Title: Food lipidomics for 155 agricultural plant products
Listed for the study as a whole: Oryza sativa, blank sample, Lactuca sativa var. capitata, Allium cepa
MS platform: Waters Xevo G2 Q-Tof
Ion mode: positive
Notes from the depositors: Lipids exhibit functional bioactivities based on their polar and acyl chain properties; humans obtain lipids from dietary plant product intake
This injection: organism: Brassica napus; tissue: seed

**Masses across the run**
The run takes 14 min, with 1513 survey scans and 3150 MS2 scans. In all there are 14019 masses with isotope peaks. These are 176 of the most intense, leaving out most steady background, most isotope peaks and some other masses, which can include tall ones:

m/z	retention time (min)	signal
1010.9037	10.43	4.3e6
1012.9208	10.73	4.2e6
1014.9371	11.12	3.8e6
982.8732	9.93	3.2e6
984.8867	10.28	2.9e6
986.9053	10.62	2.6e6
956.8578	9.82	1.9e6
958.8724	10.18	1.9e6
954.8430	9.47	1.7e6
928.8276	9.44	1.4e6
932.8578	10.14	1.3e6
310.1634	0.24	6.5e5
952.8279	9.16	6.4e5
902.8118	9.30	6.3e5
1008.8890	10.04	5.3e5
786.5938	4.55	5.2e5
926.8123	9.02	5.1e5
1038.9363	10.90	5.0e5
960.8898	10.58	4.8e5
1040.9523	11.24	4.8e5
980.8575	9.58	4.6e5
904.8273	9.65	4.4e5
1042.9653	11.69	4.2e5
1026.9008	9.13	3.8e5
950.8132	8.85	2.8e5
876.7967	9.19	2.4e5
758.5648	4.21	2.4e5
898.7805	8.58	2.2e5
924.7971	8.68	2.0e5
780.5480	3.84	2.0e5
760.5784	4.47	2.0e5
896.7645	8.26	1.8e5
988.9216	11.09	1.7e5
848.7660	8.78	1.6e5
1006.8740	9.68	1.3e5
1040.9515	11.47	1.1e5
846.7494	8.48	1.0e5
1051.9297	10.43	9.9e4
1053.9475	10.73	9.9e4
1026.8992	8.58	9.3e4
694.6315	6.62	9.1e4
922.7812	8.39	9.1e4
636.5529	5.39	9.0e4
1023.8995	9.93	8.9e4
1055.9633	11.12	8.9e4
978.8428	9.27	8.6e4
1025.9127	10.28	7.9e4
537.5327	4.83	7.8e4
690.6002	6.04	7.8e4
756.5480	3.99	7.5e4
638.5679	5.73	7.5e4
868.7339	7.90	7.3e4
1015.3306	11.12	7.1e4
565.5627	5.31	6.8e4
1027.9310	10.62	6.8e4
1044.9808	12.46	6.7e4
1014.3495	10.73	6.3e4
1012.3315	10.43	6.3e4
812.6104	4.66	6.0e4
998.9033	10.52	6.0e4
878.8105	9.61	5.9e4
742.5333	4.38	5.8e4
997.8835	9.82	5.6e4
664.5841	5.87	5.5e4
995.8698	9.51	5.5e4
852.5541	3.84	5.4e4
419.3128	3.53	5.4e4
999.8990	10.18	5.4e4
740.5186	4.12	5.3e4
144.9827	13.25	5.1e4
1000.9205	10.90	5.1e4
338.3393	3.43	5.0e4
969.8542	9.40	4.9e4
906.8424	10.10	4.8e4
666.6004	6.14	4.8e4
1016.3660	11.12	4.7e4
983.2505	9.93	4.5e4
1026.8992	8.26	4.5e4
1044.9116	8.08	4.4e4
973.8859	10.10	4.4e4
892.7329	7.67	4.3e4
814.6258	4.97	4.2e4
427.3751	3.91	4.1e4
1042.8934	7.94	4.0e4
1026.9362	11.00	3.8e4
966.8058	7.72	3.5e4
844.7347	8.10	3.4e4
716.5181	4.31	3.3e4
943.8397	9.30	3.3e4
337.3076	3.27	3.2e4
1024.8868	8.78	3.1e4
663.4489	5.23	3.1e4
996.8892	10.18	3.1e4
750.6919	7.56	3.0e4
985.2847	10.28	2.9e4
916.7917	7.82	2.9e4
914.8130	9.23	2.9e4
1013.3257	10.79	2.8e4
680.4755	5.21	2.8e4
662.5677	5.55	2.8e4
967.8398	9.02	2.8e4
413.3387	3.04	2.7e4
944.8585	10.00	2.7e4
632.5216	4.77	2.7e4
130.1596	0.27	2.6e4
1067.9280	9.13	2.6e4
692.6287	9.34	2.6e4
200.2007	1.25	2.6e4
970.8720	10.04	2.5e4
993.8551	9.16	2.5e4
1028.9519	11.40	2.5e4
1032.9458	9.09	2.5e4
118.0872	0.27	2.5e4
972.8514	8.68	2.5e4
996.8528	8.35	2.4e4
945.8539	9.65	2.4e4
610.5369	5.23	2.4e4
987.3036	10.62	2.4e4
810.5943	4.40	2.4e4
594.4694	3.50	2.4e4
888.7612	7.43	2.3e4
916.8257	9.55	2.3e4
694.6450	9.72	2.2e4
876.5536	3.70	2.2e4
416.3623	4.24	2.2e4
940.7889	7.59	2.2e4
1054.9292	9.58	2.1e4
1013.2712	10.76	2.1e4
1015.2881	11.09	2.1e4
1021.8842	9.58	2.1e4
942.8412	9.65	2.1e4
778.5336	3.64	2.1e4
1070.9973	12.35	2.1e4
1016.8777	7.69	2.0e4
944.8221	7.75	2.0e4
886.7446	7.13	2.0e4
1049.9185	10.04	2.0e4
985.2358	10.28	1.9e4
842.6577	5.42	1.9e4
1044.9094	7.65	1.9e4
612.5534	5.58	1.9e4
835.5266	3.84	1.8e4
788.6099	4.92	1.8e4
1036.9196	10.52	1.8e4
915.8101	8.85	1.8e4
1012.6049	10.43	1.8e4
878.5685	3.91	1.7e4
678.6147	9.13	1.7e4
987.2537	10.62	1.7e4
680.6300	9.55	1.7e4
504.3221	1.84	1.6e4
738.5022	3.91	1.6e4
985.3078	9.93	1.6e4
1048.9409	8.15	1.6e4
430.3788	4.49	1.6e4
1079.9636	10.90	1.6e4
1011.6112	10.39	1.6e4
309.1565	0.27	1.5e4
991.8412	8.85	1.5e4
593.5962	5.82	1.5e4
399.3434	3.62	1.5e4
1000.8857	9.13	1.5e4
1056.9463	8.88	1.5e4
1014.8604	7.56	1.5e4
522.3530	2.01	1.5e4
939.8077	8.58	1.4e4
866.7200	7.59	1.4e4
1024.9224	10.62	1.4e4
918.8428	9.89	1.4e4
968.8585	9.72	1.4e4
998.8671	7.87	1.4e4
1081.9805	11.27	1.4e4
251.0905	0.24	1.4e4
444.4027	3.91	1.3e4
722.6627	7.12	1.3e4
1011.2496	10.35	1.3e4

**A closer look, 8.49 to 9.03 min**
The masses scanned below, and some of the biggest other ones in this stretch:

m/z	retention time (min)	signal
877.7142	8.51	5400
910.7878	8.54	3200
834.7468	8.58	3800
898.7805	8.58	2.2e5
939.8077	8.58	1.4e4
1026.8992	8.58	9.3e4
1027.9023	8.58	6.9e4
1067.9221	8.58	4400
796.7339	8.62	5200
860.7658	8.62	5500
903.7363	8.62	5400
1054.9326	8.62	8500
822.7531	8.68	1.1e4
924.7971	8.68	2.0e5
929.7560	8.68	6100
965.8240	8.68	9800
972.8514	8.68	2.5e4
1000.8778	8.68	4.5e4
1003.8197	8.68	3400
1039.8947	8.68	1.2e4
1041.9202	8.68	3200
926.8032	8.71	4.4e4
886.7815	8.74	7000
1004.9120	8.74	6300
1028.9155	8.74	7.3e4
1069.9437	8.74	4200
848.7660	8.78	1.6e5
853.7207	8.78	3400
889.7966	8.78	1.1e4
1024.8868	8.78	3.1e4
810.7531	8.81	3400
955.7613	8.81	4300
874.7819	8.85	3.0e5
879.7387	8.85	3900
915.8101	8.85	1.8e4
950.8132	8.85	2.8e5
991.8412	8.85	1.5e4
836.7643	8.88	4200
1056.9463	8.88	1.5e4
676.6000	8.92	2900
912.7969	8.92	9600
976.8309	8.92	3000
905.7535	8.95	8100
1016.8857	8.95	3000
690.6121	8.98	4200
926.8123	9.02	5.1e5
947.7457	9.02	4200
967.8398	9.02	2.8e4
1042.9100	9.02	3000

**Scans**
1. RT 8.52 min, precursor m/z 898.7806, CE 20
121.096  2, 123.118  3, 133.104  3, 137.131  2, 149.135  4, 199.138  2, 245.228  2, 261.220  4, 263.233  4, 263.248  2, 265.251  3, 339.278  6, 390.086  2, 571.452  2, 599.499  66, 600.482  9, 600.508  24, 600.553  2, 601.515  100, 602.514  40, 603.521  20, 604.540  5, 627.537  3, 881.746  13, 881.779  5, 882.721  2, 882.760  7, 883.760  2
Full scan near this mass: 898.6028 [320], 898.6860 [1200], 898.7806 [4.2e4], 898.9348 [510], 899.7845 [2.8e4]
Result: Ion formula C57H104NO6+; adduct and structure open. A better scan would help confirm this.

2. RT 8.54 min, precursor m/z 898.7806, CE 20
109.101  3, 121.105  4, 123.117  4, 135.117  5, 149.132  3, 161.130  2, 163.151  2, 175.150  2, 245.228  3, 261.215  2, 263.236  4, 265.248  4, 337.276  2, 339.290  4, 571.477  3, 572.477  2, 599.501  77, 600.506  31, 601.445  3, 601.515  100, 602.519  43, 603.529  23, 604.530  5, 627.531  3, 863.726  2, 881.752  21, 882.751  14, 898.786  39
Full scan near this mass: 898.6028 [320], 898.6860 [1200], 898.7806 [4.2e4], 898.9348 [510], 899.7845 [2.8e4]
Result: Level 3: TG 54:5 | C57H100O6 | [M+NH4]+.
Peak formulas, by exact mass: m/z 135.117 C10H15+; m/z 263.236 C18H31O+; m/z 599.501 C39H67O4+; m/z 882.751 C56H100NO6+ loss of CH4; m/z 898.786 C57H104NO6+ (precursor)

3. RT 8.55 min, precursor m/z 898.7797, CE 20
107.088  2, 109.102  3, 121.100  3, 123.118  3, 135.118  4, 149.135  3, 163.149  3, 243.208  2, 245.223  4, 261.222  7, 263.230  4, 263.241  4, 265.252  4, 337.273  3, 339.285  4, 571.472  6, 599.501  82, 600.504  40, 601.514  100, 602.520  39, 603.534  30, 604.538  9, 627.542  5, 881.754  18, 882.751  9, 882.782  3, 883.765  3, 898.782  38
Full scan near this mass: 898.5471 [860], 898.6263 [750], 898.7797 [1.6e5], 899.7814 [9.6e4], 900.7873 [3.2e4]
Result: Lipid: TG 54:5 (C57H100O6, [M+NH4]+).
Peak formulas, by exact mass: m/z 135.118 C10H15+; m/z 261.222 C18H29O+; m/z 265.252 C18H33O+; m/z 571.472 C37H63O4+; m/z 599.501 C39H67O4+; m/z 603.534 C39H71O4+; m/z 882.751 C56H100NO6+ loss of CH4; m/z 898.782 C57H104NO6+ (precursor)

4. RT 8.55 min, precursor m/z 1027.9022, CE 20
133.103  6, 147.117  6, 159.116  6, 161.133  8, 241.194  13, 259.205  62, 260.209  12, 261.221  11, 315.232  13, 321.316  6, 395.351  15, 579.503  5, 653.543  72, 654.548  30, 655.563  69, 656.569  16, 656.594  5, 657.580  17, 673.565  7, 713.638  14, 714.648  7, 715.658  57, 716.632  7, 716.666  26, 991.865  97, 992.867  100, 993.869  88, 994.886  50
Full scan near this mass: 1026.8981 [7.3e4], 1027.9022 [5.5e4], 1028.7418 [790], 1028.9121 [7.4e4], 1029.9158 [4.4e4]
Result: Small ions: 161.133 C12H17+, 159.116 C12H15+, 147.117 C11H15+. Formula: undetermined. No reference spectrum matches.

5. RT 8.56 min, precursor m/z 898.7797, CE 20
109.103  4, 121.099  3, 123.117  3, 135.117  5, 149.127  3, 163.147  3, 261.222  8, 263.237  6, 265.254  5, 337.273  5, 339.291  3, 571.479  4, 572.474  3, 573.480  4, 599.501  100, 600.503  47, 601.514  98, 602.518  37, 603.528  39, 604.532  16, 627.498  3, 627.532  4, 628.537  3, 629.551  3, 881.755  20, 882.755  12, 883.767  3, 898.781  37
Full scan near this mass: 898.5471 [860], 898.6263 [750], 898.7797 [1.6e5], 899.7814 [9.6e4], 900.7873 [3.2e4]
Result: Level 3: TG 54:5 | C57H100O6 | [M+NH4]+.
Peak formulas, by exact mass: m/z 135.117 C10H15+; m/z 261.222 C18H29O+; m/z 263.237 C18H31O+; m/z 265.254 C18H33O+; m/z 337.273 C21H37O3+; m/z 599.501 C39H67O4+; m/z 627.532 C41H71O4+; m/z 881.755 C57H101O6+ loss of NH3; m/z 882.755 C56H100NO6+ loss of CH4; m/z 898.781 C57H104NO6+ (precursor)

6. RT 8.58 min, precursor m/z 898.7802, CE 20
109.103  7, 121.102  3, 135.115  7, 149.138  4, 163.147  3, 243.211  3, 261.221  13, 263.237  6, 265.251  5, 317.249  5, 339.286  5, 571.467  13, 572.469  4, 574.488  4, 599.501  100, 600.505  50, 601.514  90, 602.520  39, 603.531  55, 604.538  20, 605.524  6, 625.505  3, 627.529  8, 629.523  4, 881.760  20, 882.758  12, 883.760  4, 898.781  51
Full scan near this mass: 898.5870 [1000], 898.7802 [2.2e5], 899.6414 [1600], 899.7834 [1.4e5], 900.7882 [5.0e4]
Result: triacylglycerol; TG 54:5; C57H100O6; [M+NH4]+.
Peak formulas, by exact mass: m/z 261.221 C18H29O+; m/z 263.237 C18H31O+; m/z 265.251 C18H33O+; m/z 317.249 C21H33O2+; m/z 599.501 C39H67O4+; m/z 881.760 C57H101O6+ loss of NH3; m/z 882.758 C56H100NO6+ loss of CH4; m/z 898.781 C57H104NO6+ (precursor)

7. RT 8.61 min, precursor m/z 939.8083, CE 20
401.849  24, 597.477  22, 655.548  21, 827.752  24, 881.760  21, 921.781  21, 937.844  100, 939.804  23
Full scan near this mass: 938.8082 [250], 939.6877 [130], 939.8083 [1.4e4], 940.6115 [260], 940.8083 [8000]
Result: Ion formula C59H107N2O6+; adduct and structure open. Another ion of the same compound would help confirm this.

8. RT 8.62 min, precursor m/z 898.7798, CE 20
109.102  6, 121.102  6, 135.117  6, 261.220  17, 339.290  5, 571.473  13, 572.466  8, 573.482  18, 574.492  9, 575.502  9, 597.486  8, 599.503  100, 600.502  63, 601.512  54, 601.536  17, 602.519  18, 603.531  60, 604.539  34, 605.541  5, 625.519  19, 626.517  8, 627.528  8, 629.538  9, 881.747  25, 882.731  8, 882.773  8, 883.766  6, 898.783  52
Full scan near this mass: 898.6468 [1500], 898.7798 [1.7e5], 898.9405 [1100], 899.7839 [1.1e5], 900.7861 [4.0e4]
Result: Ion formula C57H104NO6+; adduct and structure open.

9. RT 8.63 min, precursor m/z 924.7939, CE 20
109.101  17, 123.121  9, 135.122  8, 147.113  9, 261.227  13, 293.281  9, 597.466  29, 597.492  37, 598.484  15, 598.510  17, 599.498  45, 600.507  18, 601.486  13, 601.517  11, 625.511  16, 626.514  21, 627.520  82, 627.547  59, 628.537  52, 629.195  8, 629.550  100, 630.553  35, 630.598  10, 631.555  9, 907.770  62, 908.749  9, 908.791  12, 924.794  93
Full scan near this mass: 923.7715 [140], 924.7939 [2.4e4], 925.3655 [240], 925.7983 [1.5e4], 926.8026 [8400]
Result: Losses from the precursor: NH3 to 907.770. Small ions: 109.101 C8H13+. Formula: undetermined. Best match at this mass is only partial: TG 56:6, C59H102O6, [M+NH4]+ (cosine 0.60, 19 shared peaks).

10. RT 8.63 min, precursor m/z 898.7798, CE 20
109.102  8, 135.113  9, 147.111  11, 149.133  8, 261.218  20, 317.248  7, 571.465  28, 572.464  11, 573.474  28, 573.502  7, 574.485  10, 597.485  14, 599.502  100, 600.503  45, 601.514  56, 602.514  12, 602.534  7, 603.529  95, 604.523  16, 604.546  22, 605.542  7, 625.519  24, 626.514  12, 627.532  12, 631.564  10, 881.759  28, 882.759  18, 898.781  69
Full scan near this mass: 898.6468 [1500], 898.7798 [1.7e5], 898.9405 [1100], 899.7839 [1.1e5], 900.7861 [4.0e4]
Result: Ion formula C57H104NO6+; adduct and structure open.

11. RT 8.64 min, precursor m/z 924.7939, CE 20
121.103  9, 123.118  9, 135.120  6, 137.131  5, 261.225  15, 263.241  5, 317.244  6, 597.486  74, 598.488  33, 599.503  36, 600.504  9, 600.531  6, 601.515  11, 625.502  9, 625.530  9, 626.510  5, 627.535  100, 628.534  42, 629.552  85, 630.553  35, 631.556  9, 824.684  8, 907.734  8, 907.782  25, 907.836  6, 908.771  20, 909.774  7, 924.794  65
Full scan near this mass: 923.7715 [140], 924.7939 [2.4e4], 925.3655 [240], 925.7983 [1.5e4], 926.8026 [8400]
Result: Level 4: C59H106NO6+.
Peak formulas, by exact mass: m/z 597.486 C39H65O4+; m/z 599.503 C39H67O4+; m/z 627.535 C41H71O4+; m/z 629.552 C41H73O4+; m/z 908.771 C58H102NO6+ loss of CH4; m/z 924.794 C59H106NO6+ (precursor)

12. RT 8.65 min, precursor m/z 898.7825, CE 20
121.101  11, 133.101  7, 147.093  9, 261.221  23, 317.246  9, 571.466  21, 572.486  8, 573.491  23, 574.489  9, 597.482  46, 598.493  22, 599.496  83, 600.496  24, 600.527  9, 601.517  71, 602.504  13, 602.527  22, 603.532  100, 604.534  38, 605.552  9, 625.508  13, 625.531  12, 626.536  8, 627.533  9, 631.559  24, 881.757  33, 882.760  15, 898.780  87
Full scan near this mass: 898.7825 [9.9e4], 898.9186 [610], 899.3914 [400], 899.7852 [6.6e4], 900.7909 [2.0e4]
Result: Ion formula C57H104NO6+; adduct and structure open. Confidence 0.99. Likely class: Glycerolipids.
Peak formulas, by exact mass: m/z 121.101 C9H13+; m/z 133.101 C10H13+; m/z 261.221 C18H29O+; m/z 317.246 C21H33O2+; m/z 572.486 C33H66NO6+; m/z 573.491 C37H65O4+; m/z 598.493 C39H66O4+•; m/z 600.496 C38H66NO4+; m/z 601.517 C39H69O4+; m/z 602.527 C39H70O4+•; m/z 603.532 C39H71O4+; m/z 605.552 C39H73O4+; m/z 625.508 C40H67NO4+•; m/z 626.536 C37H72NO6+; m/z 627.533 C41H71O4+; m/z 881.757 C57H101O6+ loss of NH3; m/z 898.780 C57H104NO6+ (precursor)

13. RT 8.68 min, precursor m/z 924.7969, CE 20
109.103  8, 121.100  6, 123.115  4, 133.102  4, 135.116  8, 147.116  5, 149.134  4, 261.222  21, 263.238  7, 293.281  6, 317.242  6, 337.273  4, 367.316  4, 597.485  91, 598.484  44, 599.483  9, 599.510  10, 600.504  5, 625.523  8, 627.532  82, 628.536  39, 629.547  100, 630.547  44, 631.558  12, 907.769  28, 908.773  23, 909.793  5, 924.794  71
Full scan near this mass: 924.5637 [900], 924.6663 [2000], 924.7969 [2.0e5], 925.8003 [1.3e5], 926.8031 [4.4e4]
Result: Level 4: C59H106NO6+.
Peak formulas, by exact mass: m/z 135.116 C10H15+; m/z 147.116 C11H15+; m/z 261.222 C18H29O+; m/z 263.238 C18H31O+; m/z 597.485 C39H65O4+; m/z 598.484 C38H64NO4+; m/z 627.532 C41H71O4+; m/z 630.547 C40H72NO4+; m/z 908.773 C58H102NO6+ loss of CH4; m/z 924.794 C59H106NO6+ (precursor)

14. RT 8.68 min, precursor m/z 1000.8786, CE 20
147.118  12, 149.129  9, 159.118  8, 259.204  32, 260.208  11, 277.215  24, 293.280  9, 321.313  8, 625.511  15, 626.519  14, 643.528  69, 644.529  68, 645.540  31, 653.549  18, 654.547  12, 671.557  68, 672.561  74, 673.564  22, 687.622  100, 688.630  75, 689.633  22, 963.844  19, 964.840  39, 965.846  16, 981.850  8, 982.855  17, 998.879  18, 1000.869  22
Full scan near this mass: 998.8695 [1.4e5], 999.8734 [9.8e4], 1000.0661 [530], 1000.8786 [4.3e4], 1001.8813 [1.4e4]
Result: Ion formula C63H116NO7+; adduct and structure open. The selected precursor is its M+2 isotope peak.

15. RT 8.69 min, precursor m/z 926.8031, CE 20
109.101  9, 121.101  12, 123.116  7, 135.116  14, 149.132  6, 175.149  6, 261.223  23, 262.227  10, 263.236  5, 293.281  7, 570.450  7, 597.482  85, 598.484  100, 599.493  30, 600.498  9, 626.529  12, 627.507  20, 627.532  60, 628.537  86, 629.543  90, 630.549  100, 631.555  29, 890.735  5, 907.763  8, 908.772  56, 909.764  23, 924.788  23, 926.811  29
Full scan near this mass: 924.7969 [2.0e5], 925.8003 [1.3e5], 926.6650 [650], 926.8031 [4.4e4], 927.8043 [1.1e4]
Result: Ion formula C59H106NO6+; adduct and structure open. The selected precursor is its M+2 isotope peak.

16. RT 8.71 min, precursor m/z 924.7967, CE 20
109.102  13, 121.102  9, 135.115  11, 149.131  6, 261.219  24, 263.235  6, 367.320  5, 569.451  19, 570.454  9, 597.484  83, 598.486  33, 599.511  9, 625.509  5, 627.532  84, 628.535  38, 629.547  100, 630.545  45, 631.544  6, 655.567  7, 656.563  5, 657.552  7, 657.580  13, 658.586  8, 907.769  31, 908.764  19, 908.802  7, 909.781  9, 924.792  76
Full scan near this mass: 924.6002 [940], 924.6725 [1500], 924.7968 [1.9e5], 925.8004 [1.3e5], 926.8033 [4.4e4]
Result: Precursor ion composition C59H106NO6+; no structure assigned.
Peak formulas, by exact mass: m/z 109.102 C8H13+; m/z 121.102 C9H13+; m/z 367.320 C23H43O3+; m/z 627.532 C41H71O4+; m/z 630.545 C40H72NO4+; m/z 655.567 C43H75O4+; m/z 656.563 C42H74NO4+; m/z 657.580 C43H77O4+; m/z 924.792 C59H106NO6+ (precursor)

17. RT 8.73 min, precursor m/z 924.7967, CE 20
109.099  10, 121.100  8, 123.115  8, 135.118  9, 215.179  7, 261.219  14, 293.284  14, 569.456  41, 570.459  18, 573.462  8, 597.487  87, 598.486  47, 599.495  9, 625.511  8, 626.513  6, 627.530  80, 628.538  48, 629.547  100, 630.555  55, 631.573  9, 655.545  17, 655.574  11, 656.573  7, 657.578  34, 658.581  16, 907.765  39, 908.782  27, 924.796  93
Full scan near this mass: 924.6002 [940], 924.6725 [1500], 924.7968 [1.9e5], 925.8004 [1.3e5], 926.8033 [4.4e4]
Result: Precursor ion composition C59H106NO6+; no structure assigned.
Peak formulas, by exact mass: m/z 215.179 C16H23+; m/z 293.284 C20H37O+; m/z 569.456 C37H61O4+; m/z 597.487 C39H65O4+; m/z 598.486 C38H64NO4+; m/z 626.513 C40H68NO4+; m/z 629.547 C41H73O4+; m/z 908.782 C59H104O6+•; m/z 924.796 C59H106NO6+ (precursor)

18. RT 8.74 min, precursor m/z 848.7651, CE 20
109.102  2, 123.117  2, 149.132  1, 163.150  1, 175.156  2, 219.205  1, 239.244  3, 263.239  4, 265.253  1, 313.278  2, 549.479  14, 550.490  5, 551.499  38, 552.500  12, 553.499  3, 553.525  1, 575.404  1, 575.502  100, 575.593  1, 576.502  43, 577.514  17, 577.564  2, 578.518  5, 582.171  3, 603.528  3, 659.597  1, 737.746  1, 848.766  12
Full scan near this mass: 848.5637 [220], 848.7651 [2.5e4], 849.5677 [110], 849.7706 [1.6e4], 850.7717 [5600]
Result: triacylglycerol; TG 50:2; C53H98O6; [M+NH4]+. Sum composition; the individual chains are not resolved.
Peak formulas, by exact mass: m/z 575.502 C37H67O4+; m/z 848.766 C53H102NO6+ (precursor)

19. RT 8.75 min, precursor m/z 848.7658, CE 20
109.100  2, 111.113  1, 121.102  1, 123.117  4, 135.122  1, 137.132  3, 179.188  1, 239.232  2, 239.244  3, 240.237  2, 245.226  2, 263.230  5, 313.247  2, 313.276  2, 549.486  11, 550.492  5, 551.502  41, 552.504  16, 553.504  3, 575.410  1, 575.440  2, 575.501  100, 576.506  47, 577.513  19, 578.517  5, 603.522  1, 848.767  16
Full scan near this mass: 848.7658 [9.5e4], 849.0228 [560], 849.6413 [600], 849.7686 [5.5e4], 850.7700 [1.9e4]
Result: Lipid: TG 50:2 (C53H98O6, [M+NH4]+).
Peak formulas, by exact mass: m/z 549.486 C35H65O4+; m/z 551.502 C35H67O4+; m/z 575.501 C37H67O4+; m/z 848.767 C53H102NO6+ (precursor)

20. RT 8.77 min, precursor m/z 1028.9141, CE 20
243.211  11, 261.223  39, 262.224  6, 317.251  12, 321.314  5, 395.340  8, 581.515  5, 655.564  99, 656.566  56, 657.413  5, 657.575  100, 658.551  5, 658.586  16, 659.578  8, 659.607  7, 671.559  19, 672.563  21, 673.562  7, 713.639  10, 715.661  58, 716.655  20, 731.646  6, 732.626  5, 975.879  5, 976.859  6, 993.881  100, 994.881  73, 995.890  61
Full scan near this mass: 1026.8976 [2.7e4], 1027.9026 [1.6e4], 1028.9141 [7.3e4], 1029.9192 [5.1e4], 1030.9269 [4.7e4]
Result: Ion formula probably C65H122NO7+. Confidence 0.80.
Peak formulas, by exact mass: m/z 243.211 C18H27+; m/z 321.314 C22H41O+; m/z 581.515 C36H69O5+; m/z 655.564 C43H75O4+; m/z 671.559 C43H75O5+; m/z 715.661 C47H87O4+; m/z 716.655 C46H86NO4+; m/z 975.879 C65H115O5+ loss of 2 H2O + NH3; m/z 993.881 C65H117O6+ loss of H2O + NH3; m/z 994.881 C64H116NO6+; m/z 995.890 C64H117NO6+•

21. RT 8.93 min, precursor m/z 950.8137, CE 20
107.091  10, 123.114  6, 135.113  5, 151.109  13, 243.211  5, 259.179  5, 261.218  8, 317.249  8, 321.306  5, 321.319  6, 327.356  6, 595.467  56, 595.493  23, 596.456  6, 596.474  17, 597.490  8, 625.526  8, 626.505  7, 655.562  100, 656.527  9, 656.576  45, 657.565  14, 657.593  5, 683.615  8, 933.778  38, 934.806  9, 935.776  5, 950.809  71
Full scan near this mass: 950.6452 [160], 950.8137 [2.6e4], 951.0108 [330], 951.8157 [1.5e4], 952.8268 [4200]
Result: Formula: undetermined. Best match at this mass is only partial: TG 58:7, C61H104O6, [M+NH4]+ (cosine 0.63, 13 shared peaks).

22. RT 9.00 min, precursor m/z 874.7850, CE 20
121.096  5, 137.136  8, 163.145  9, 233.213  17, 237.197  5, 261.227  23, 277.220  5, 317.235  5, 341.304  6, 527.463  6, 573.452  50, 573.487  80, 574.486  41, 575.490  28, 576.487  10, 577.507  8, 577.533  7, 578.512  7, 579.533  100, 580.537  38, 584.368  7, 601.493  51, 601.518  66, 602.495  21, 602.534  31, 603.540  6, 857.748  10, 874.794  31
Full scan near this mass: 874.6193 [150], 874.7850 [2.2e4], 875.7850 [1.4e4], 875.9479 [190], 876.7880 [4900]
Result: Ion formula C55H104NO6+; adduct and structure open. Confidence 0.96. Likely class: Glycerolipids. A better scan would help confirm this.
Peak formulas, by exact mass: m/z 233.213 C16H27N+•; m/z 341.304 C21H41O3+; m/z 573.487 C37H65O4+; m/z 574.486 C36H64NO4+; m/z 575.490 C36H65NO4+•; m/z 578.512 C36H68NO4+; m/z 579.533 C37H71O4+; m/z 601.518 C39H69O4+; m/z 602.534 C35H72NO6+; m/z 874.794 C55H104NO6+ (precursor)

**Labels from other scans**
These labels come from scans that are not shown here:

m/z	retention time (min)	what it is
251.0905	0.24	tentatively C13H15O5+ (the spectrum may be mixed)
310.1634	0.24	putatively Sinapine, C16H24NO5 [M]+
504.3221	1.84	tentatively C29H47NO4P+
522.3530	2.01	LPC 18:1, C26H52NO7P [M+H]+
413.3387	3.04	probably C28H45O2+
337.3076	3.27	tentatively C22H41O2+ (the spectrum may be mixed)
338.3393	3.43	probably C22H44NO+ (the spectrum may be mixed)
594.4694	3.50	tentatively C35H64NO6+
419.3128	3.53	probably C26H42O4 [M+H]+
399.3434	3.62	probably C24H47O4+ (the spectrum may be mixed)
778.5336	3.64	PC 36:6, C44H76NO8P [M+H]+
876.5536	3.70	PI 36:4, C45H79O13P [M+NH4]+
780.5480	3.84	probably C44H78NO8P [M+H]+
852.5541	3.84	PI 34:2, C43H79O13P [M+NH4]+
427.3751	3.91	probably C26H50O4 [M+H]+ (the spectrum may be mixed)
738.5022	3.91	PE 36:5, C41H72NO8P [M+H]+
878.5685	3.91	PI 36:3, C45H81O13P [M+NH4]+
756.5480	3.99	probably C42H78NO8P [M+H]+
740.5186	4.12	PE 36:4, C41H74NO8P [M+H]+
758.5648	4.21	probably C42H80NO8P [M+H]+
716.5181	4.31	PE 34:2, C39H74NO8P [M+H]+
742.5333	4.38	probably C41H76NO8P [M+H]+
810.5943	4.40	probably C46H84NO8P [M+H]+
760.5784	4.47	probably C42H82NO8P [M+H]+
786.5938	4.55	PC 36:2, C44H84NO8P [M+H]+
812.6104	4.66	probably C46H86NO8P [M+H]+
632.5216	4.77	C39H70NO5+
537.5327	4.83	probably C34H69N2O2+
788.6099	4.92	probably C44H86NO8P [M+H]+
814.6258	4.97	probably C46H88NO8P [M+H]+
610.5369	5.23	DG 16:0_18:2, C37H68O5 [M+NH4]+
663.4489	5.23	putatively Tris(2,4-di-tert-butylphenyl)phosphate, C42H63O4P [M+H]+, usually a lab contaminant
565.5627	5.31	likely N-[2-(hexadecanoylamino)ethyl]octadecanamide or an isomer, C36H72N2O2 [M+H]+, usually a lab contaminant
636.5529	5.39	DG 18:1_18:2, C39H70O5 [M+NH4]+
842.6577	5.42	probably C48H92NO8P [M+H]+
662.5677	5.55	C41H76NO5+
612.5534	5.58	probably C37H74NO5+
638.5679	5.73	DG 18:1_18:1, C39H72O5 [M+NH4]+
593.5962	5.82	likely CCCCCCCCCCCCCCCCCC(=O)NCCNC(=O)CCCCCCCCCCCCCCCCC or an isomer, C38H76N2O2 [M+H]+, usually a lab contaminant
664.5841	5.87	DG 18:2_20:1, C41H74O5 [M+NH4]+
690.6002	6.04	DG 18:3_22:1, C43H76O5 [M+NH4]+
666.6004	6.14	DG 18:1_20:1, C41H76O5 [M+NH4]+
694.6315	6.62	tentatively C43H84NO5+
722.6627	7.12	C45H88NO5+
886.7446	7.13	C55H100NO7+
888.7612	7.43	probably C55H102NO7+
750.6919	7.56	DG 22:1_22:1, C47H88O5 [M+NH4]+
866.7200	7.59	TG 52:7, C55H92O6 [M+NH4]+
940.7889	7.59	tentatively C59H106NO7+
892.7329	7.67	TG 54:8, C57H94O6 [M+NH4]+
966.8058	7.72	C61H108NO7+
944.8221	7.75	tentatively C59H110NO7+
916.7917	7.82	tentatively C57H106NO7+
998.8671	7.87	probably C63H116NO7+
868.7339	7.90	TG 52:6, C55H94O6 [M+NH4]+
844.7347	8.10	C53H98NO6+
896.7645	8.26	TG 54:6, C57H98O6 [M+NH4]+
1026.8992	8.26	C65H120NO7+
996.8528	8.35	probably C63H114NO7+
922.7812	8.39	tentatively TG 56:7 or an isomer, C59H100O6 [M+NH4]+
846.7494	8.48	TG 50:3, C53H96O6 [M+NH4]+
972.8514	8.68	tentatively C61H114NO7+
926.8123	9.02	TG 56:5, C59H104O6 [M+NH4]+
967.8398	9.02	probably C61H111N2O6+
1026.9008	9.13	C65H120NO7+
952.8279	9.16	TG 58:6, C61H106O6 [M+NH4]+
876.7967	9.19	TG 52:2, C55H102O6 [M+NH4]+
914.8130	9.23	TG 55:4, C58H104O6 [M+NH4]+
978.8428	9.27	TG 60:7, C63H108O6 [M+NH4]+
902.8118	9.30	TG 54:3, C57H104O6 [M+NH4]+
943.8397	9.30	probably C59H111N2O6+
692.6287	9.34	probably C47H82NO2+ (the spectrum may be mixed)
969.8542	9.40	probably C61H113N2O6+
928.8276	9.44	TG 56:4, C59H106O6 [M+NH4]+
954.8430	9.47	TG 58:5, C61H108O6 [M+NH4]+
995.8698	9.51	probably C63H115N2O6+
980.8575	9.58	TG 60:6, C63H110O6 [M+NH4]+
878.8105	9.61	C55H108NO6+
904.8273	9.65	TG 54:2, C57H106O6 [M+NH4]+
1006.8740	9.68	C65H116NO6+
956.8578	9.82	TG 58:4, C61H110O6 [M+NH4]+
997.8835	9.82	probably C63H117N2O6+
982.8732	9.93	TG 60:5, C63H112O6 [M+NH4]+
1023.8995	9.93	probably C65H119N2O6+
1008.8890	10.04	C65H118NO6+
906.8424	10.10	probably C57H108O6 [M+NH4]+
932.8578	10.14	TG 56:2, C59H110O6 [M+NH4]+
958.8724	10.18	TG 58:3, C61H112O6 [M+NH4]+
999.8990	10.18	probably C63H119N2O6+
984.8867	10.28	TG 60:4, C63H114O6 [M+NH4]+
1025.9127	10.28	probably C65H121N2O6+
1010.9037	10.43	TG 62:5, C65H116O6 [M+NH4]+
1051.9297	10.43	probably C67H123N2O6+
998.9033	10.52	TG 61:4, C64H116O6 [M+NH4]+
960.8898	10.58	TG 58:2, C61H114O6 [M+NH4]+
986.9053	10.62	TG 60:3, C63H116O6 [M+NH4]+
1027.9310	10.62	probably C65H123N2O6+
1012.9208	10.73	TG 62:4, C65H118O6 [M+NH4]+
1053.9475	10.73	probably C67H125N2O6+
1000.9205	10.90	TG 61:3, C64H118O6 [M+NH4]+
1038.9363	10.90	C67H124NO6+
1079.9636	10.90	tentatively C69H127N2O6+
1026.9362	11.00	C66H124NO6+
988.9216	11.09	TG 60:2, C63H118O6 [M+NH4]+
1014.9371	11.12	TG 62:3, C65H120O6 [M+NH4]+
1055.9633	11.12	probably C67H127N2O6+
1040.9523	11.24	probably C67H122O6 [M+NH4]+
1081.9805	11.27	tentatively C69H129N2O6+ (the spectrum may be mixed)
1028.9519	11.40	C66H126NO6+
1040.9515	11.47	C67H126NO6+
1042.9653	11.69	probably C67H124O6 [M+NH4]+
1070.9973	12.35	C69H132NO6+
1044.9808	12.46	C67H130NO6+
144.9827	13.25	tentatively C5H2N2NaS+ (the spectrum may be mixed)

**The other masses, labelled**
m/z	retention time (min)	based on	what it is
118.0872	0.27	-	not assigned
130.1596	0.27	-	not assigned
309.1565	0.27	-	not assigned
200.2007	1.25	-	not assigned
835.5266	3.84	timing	probably [M+H]+ of the molecule that gives 852.5541 (PI 34:2)
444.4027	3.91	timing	probably [M+NH4]+ of the molecule that gives 427.3751 (C26H50O4)
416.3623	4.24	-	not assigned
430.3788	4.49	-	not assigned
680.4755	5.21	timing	probably [M+NH4]+ of the molecule that gives 663.4489 (putatively Tris(2,4-di-tert-butylphenyl)phosphate), usually a lab contaminant
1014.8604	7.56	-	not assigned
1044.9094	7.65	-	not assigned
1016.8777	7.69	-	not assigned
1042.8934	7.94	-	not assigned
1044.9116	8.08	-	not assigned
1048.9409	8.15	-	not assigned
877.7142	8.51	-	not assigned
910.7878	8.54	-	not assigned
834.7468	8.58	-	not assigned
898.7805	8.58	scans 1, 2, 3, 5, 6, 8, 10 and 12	TG 54:5, C57H100O6 [M+NH4]+
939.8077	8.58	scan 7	probably C59H107N2O6+
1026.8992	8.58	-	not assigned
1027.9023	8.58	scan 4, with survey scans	probably an isotope peak of 1026.8992
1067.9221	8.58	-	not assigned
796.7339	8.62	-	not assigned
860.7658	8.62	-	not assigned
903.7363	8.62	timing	probably [M+Na]+ of the molecule that gives 898.7805 (TG 54:5)
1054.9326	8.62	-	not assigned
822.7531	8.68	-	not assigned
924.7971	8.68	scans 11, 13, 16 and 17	C59H106NO6+
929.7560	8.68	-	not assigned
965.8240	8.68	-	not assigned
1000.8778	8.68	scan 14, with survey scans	probably an isotope peak of 998.8694
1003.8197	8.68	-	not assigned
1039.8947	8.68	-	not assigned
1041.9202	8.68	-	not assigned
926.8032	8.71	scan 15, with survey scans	probably an isotope peak of 924.7971
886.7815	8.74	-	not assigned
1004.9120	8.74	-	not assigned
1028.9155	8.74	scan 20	tentatively C65H122NO7+
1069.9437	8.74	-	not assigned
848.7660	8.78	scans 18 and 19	TG 50:2, C53H98O6 [M+NH4]+
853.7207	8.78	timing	probably [M+Na]+ of the molecule that gives 848.7660 (TG 50:2)
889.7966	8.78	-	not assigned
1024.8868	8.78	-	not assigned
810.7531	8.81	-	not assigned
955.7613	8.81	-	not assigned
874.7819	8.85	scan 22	probably C55H104NO6+
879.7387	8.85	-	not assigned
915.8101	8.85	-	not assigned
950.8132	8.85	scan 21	not assigned
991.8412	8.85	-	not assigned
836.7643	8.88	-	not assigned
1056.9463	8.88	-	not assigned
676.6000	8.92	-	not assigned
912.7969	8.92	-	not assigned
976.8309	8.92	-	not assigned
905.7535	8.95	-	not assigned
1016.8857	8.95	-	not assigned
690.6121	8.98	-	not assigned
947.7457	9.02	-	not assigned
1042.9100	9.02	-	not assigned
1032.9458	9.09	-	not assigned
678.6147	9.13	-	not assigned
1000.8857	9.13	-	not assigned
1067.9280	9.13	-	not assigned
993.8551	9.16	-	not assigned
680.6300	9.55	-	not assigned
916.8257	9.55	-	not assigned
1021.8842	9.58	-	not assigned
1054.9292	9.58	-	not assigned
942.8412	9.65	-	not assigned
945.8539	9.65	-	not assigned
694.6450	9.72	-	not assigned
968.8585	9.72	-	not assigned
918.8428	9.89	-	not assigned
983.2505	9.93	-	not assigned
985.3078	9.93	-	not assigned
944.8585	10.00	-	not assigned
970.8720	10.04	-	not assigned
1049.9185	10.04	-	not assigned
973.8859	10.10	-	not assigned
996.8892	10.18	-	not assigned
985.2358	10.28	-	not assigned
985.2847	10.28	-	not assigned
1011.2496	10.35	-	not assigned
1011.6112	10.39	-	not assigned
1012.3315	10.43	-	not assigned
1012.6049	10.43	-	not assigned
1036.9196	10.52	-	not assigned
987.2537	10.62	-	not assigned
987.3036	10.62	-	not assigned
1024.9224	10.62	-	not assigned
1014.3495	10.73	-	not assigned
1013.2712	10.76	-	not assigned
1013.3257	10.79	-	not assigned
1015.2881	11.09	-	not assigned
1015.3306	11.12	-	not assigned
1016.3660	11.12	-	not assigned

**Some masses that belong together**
- At 3.84 min, 2 masses probably come from one molecule, PI 34:2 (C43H79O13P): 852.5541 [M+NH4]+ and 835.5266 [M+H]+.
- At 3.91 min, 2 masses probably come from one molecule, C26H50O4: 427.3751 [M+H]+ and 444.4027 [M+NH4]+.
- At 5.23 min, 2 masses probably come from one molecule, putatively Tris(2,4-di-tert-butylphenyl)phosphate (C42H63O4P), usually a lab contaminant: 663.4489 [M+H]+ and 680.4755 [M+NH4]+.
- At 8.58 min, 2 masses probably come from one molecule, TG 54:5 (C57H100O6): 898.7805 [M+NH4]+ and 903.7363 [M+Na]+.
- At 8.78 min, 2 masses probably come from one molecule, TG 50:2 (C53H98O6): 848.7660 [M+NH4]+ and 853.7207 [M+Na]+.